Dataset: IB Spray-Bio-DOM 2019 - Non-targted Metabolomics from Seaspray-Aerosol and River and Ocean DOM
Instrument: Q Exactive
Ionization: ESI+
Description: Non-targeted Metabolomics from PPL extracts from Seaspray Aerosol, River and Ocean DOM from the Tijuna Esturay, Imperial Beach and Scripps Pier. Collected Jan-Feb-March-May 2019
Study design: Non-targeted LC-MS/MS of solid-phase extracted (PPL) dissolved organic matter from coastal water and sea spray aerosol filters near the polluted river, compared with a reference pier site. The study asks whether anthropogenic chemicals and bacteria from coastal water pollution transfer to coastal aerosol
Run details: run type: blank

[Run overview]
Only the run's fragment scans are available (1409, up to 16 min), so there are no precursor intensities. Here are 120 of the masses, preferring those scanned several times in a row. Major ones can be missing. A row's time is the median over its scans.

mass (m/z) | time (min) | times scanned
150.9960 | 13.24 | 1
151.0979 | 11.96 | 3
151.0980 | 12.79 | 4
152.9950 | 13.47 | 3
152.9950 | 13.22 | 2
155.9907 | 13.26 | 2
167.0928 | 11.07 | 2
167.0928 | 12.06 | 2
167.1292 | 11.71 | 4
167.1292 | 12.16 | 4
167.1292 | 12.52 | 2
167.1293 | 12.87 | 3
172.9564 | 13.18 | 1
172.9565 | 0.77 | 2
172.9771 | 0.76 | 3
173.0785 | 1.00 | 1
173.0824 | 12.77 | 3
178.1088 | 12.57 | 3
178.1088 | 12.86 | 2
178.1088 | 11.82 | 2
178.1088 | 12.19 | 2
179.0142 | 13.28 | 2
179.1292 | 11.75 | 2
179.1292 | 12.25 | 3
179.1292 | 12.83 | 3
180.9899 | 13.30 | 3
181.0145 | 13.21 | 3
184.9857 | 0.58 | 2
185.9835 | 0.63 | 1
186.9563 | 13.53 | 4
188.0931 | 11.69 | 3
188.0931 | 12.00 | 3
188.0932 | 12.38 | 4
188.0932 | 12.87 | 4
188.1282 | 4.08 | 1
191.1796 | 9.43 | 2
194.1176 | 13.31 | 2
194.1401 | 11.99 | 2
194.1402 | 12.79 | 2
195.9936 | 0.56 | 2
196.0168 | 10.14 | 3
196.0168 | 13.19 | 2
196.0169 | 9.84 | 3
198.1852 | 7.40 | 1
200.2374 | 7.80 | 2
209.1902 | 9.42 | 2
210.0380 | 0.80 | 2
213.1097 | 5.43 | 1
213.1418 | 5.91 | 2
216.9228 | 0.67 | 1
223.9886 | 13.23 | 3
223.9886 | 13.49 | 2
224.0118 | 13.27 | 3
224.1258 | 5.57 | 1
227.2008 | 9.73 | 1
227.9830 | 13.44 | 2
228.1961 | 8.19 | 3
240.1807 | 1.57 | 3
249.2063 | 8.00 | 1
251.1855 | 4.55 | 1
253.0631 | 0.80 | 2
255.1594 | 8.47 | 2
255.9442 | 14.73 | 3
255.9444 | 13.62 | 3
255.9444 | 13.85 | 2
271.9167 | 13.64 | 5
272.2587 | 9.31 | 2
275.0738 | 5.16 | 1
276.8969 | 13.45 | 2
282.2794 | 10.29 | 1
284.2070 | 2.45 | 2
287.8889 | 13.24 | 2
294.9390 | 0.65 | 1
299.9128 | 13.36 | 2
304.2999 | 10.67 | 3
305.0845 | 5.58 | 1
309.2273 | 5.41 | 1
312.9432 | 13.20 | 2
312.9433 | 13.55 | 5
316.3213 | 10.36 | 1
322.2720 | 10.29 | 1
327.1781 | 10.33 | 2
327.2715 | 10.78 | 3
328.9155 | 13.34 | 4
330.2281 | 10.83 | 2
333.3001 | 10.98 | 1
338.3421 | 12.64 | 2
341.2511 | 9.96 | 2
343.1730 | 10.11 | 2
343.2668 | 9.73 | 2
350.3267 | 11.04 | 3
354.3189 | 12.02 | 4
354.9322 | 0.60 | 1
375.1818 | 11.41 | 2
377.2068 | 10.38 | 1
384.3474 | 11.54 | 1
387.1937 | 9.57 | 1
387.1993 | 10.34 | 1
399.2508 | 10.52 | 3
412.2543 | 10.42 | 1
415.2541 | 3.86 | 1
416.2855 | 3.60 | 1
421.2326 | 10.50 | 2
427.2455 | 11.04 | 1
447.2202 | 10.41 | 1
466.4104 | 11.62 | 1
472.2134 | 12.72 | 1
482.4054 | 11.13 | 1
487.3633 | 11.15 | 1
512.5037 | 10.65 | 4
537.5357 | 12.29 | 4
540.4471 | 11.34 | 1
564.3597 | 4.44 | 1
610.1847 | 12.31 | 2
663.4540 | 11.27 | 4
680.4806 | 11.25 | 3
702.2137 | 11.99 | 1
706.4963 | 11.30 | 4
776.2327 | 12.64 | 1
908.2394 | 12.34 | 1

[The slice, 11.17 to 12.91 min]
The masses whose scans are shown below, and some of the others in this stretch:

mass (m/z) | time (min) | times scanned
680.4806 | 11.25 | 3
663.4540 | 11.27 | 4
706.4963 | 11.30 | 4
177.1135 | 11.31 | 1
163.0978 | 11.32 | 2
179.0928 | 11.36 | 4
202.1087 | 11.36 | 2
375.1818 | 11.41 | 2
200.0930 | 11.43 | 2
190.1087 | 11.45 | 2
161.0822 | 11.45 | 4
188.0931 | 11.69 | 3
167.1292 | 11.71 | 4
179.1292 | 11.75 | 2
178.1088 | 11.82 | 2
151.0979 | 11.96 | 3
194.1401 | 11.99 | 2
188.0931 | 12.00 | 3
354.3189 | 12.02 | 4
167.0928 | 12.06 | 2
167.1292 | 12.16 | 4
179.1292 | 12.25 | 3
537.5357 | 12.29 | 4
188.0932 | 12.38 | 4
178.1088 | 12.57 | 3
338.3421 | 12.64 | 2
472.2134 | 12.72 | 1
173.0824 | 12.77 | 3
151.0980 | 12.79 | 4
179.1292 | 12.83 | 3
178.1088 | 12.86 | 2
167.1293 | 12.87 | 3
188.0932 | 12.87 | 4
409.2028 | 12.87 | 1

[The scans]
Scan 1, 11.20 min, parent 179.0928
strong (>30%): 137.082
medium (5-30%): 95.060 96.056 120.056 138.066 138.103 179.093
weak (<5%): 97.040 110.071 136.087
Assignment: Composition C8H11N4O+; not identified further. (p = 0.96).
Peak assignments:
- 95.060: C5H7N2+ (loss of C3H4N2O)
- 96.056: C4H6N3+ (loss of C4H5NO)
- 97.040: C4H5N2O+ (loss of C4H6N2)
- 110.071: C5H8N3+ (loss of C3H3NO)
- 120.056: C6H6N3+ (loss of C2H5NO)
- 136.087: C7H10N3+ (loss of HNCO)
- 137.082: C6H9N4+ (loss of C2H2O)
- 138.066: C6H8N3O+ (loss of C2H3N)
- 179.093: C8H11N4O+ precursor

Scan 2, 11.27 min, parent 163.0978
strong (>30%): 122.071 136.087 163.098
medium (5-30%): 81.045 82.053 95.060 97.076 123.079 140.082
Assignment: Composition C8H11N4+; not identified further. (p = 1.00).
Peak assignments:
- 81.045: C4H5N2+ (loss of C4H6N2)
- 95.060: C5H7N2+ (loss of C3H4N2)
- 97.076: C5H9N2+ (loss of C3H2N2)
- 122.071: C6H8N3+ (loss of C2H3N)
- 123.079: C6H9N3+•
- 136.087: C7H10N3+ (loss of HCN)
- 163.098: C8H11N4+ precursor

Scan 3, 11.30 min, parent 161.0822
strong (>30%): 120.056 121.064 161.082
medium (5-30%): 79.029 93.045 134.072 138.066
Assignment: Composition C8H9N4+; not identified further. (p = 1.00).
Peak assignments:
- 79.029: C4H3N2+ (loss of C4H6N2)
- 93.045: C5H5N2+ (loss of C3H4N2)
- 120.056: C6H6N3+ (loss of C2H3N)
- 121.064: C6H7N3+•
- 134.072: C7H8N3+ (loss of HCN)
- 161.082: C8H9N4+ precursor

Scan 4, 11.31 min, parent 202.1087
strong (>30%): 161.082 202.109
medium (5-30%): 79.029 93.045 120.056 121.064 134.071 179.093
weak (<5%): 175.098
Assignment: Composition C10H12N5+; not identified further. (p = 0.99).
Peak assignments:
- 79.029: C4H3N2+ (loss of C6H9N3)
- 93.045: C5H5N2+ (loss of C5H7N3)
- 120.056: C6H6N3+ (loss of C4H6N2)
- 134.071: C7H8N3+ (loss of C3H4N2)
- 161.082: C8H9N4+ (loss of C2H3N)
- 175.098: C9H11N4+ (loss of HCN)
- 202.109: C10H12N5+ precursor

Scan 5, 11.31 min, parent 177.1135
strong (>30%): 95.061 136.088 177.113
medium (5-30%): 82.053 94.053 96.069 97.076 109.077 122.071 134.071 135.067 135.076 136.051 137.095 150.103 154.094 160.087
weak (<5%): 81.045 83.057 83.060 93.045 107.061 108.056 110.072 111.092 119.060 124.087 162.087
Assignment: Composition C9H13N4+; not identified further. (p = 1.00).
Peak assignments:
- 81.045: C4H5N2+ (loss of C5H8N2)
- 83.060: C4H7N2+ (loss of C5H6N2)
- 93.045: C5H5N2+ (loss of C4H8N2)
- 95.061: C5H7N2+ (loss of C4H6N2)
- 97.076: C5H9N2+ (loss of C4H4N2)
- 107.061: C6H7N2+ (loss of C3H6N2)
- 108.056: C5H6N3+ (loss of C4H7N)
- 109.077: C6H9N2+ (loss of C3H4N2)
- 110.072: C5H8N3+ (loss of C4H5N)
- 111.092: C6H11N2+ (loss of C3H2N2)
- 119.060: C7H7N2+ (loss of C2H6N2)
- 122.071: C6H8N3+ (loss of C3H5N)
- 124.087: C6H10N3+ (loss of C3H3N)
- 134.071: C7H8N3+ (loss of C2H5N)
- 135.067: C6H7N4+ (loss of C3H6)
- 136.088: C7H10N3+ (loss of C2H3N)
- 137.095: C7H11N3+•
- 150.103: C8H12N3+ (loss of HCN)
- 160.087: C9H10N3+ (loss of NH3)
- 177.113: C9H13N4+ precursor

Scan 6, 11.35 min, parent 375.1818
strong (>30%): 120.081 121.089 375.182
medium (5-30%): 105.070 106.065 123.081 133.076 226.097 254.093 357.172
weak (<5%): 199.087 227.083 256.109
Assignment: Ion C22H23N4O2+, likely [M+H]+ of C22H22N4O2; structure open. (p = 0.94).
Chance of each structure for C22H22N4O2 [M+H]+:
- 0.10 4,6-bis[(2,4-dimethylphenyl)diazenyl]benzene-1,3-diol, Cc1ccc(N=Nc2cc(N=Nc3ccc(C)cc3C)c(O)cc2O)c(C)c1
- 0.10 Cc1ccc(NN=c2ccc(=O)c(=NNc3ccc(C)cc3C)c2=O)c(C)c1
- 0.80 something else
Peak assignments:
- 105.070: C8H9+
- 106.065: C7H8N+
- 120.081: C8H10N+
- 121.089: C8H11N+•
- 123.081: C8H11O+
- 133.076: C8H9N2+
- 199.087: C12H11N2O+ (loss of C10H12N2O)
- 226.097: C13H12N3O+ (loss of C9H11NO)
- 227.083: C13H11N2O2+ (loss of C9H12N2)
- 254.093: C14H12N3O2+ (loss of C8H11N)
- 256.109: C14H14N3O2+ (loss of C8H9N)
- 357.172: C22H21N4O+ (loss of H2O)
- 375.182: C22H23N4O2+ precursor

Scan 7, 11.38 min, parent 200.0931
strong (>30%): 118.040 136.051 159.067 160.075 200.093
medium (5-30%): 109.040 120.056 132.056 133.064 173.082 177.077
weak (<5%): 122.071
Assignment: Composition C10H10N5+; not identified further. (p = 0.93).
Peak assignments:
- 118.040: C6H4N3+ (loss of C4H6N2)
- 120.056: C6H6N3+ (loss of C4H4N2)
- 122.071: C6H8N3+ (loss of C4H2N2)
- 132.056: C7H6N3+ (loss of C3H4N2)
- 133.064: C7H7N3+•
- 159.067: C8H7N4+ (loss of C2H3N)
- 160.075: C8H8N4+•
- 173.082: C9H9N4+ (loss of HCN)
- 200.093: C10H10N5+ precursor

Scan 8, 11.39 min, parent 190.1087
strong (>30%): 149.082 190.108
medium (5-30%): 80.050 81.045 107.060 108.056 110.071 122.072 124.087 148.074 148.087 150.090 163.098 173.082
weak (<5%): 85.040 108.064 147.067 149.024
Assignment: Composition C9H12N5+; not identified further. (p = 0.99).
Peak assignments:
- 80.050: C5H6N+ (loss of C4H6N4)
- 81.045: C4H5N2+ (loss of C5H7N3)
- 107.060: C6H7N2+ (loss of C3H5N3)
- 108.056: C5H6N3+ (loss of C4H6N2)
- 110.071: C5H8N3+ (loss of C4H4N2)
- 122.072: C6H8N3+ (loss of C3H4N2)
- 124.087: C6H10N3+ (loss of C3H2N2)
- 147.067: C7H7N4+ (loss of C2H5N)
- 148.087: C8H10N3+ (loss of CH2N2)
- 149.082: C7H9N4+ (loss of C2H3N)
- 150.090: C7H10N4+•
- 163.098: C8H11N4+ (loss of HCN)
- 173.082: C9H9N4+ (loss of NH3)
- 190.108: C9H12N5+ precursor

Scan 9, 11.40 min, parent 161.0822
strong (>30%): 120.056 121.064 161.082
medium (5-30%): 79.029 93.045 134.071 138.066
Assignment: Composition C8H9N4+; not identified further. (p = 1.00).
Peak assignments:
- 79.029: C4H3N2+ (loss of C4H6N2)
- 93.045: C5H5N2+ (loss of C3H4N2)
- 120.056: C6H6N3+ (loss of C2H3N)
- 121.064: C6H7N3+•
- 134.071: C7H8N3+ (loss of HCN)
- 161.082: C8H9N4+ precursor

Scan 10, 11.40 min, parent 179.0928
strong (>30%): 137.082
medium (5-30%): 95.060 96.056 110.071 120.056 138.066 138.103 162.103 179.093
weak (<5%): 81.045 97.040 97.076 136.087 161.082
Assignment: Composition C8H11N4O+; not identified further. (p = 0.96).
Peak assignments:
- 81.045: C4H5N2+ (loss of C4H6N2O)
- 95.060: C5H7N2+ (loss of C3H4N2O)
- 96.056: C4H6N3+ (loss of C4H5NO)
- 97.040: C4H5N2O+ (loss of C4H6N2)
- 97.076: C5H9N2+ (loss of C3H2N2O)
- 110.071: C5H8N3+ (loss of C3H3NO)
- 120.056: C6H6N3+ (loss of C2H5NO)
- 136.087: C7H10N3+ (loss of HNCO)
- 137.082: C6H9N4+ (loss of C2H2O)
- 138.066: C6H8N3O+ (loss of C2H3N)
- 161.082: C8H9N4+ (loss of H2O)
- 179.093: C8H11N4O+ precursor

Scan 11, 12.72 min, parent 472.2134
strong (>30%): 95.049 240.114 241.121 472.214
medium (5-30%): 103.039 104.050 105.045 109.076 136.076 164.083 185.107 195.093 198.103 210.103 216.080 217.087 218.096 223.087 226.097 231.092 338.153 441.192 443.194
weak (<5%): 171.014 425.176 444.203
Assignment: Ion formula probably C30H26N5O+. (p = 0.55).
Peak assignments:
- 95.049: C6H7O+
- 104.050: C7H6N+
- 105.045: C6H5N2+
- 109.076: C6H9N2+
- 136.076: C8H10NO+
- 164.083: C8H10N3O+
- 185.107: C12H13N2+
- 195.093: C13H11N2+
- 198.103: C12H12N3+
- 210.103: C13H12N3+
- 218.096: C16H12N+
- 223.087: C14H11N2O+
- 226.097: C13H12N3O+
- 231.092: C16H11N2+
- 240.114: C14H14N3O+
- 241.121: C14H15N3O+•
- 425.176: C29H21N4+ (loss of CH5NO)
- 472.214: C30H26N5O+ precursor

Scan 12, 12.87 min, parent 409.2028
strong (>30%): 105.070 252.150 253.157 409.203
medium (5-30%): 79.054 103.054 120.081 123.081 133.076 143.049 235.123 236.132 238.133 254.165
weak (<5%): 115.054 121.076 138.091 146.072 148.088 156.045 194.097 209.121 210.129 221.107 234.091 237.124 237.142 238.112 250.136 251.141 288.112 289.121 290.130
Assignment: Ion C26H25N4O+, likely [M+H]+ of C26H24N4O; structure open. (p = 0.79). Class: Naphthalenes.
Chance of each structure for C26H24N4O [M+H]+:
- 0.31 Oil red O, Cc1ccc(C)c(N=Nc2cc(C)c(N=Nc3c(O)ccc4ccccc34)cc2C)c1
- 0.17 Cc1cccc(N=Nc2ccc(N=Nc3c(O)ccc4ccccc34)c(C)c2C)c1C
- 0.09 Cc1cc(N=Nc2c(O)ccc3ccccc23)c(C)cc1N=Nc1cccc(C)c1C
- 0.06 Cc1ccc(N=Nc2cc(C)c(N=Nc3c(O)ccc4ccccc34)cc2C)c(C)c1
- 0.04 Cc1cccc(N=Nc2c(C)ccc(N=Nc3c(O)ccc4ccccc34)c2C)c1C
- 0.33 something else
Peak assignments:
- 79.054: C6H7+
- 103.054: C8H7+
- 105.070: C8H9+
- 115.054: C9H7+
- 120.081: C8H10N+
- 121.076: C7H9N2+
- 123.081: C8H11O+
- 133.076: C8H9N2+
- 138.091: C8H12NO+
- 143.049: C10H7O+
- 146.072: C8H8N3+
- 148.088: C8H10N3+
- 156.045: C10H6NO+
- 194.097: C14H12N+
- 221.107: C15H13N2+ (loss of C11H12N2O)
- 234.091: C16H12NO+ (loss of C10H13N3)
- 235.123: C16H15N2+ (loss of C10H10N2O)
- 252.150: C16H18N3+ (loss of C10H7NO)
- 253.157: C16H19N3+•
- 254.165: C16H20N3+ (loss of C10H5NO)
- 409.203: C26H25N4O+ precursor

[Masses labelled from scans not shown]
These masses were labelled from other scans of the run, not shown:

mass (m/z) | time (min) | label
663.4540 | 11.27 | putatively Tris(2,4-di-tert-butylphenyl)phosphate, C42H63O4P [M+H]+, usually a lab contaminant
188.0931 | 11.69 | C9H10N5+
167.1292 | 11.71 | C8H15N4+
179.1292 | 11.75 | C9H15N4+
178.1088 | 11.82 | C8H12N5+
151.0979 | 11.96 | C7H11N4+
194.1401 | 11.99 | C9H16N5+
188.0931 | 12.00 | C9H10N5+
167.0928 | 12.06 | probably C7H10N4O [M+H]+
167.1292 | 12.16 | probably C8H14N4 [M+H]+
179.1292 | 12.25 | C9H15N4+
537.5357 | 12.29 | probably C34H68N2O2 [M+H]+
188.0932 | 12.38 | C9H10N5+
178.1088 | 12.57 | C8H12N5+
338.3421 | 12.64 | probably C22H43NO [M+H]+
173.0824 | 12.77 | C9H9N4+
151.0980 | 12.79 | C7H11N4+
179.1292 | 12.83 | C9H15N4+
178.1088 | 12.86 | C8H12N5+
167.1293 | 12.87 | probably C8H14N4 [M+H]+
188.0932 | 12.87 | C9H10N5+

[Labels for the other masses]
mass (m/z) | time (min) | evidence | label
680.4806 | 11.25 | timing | probably [M+NH4]+ of the molecule that gives 663.4540 (putatively Tris(2,4-di-tert-butylphenyl)phosphate), usually a lab contaminant
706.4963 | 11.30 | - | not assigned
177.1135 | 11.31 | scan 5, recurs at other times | C9H13N4+ (perhaps background, or a peak's tail)
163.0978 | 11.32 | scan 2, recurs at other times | C8H11N4+ (perhaps background, or a peak's tail)
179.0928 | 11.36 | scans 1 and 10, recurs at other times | C8H11N4O+ (perhaps background, or a peak's tail)
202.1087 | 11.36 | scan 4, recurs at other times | C10H12N5+ (perhaps background, or a peak's tail)
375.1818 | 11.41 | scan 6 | probably C22H22N4O2 [M+H]+
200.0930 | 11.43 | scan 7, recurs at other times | C10H10N5+ (perhaps background, or a peak's tail)
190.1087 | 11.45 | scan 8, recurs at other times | C9H12N5+ (perhaps background, or a peak's tail)
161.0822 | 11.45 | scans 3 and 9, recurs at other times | C8H9N4+ (perhaps background, or a peak's tail)
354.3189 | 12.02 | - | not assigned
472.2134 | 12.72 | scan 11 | tentatively C30H26N5O+
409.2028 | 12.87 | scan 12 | probably C26H24N4O [M+H]+

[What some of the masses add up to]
- At 11.27 min, 2 masses probably come from one molecule, putatively Tris(2,4-di-tert-butylphenyl)phosphate (C42H63O4P), usually a lab contaminant: 663.4540 [M+H]+ and 680.4806 [M+NH4]+.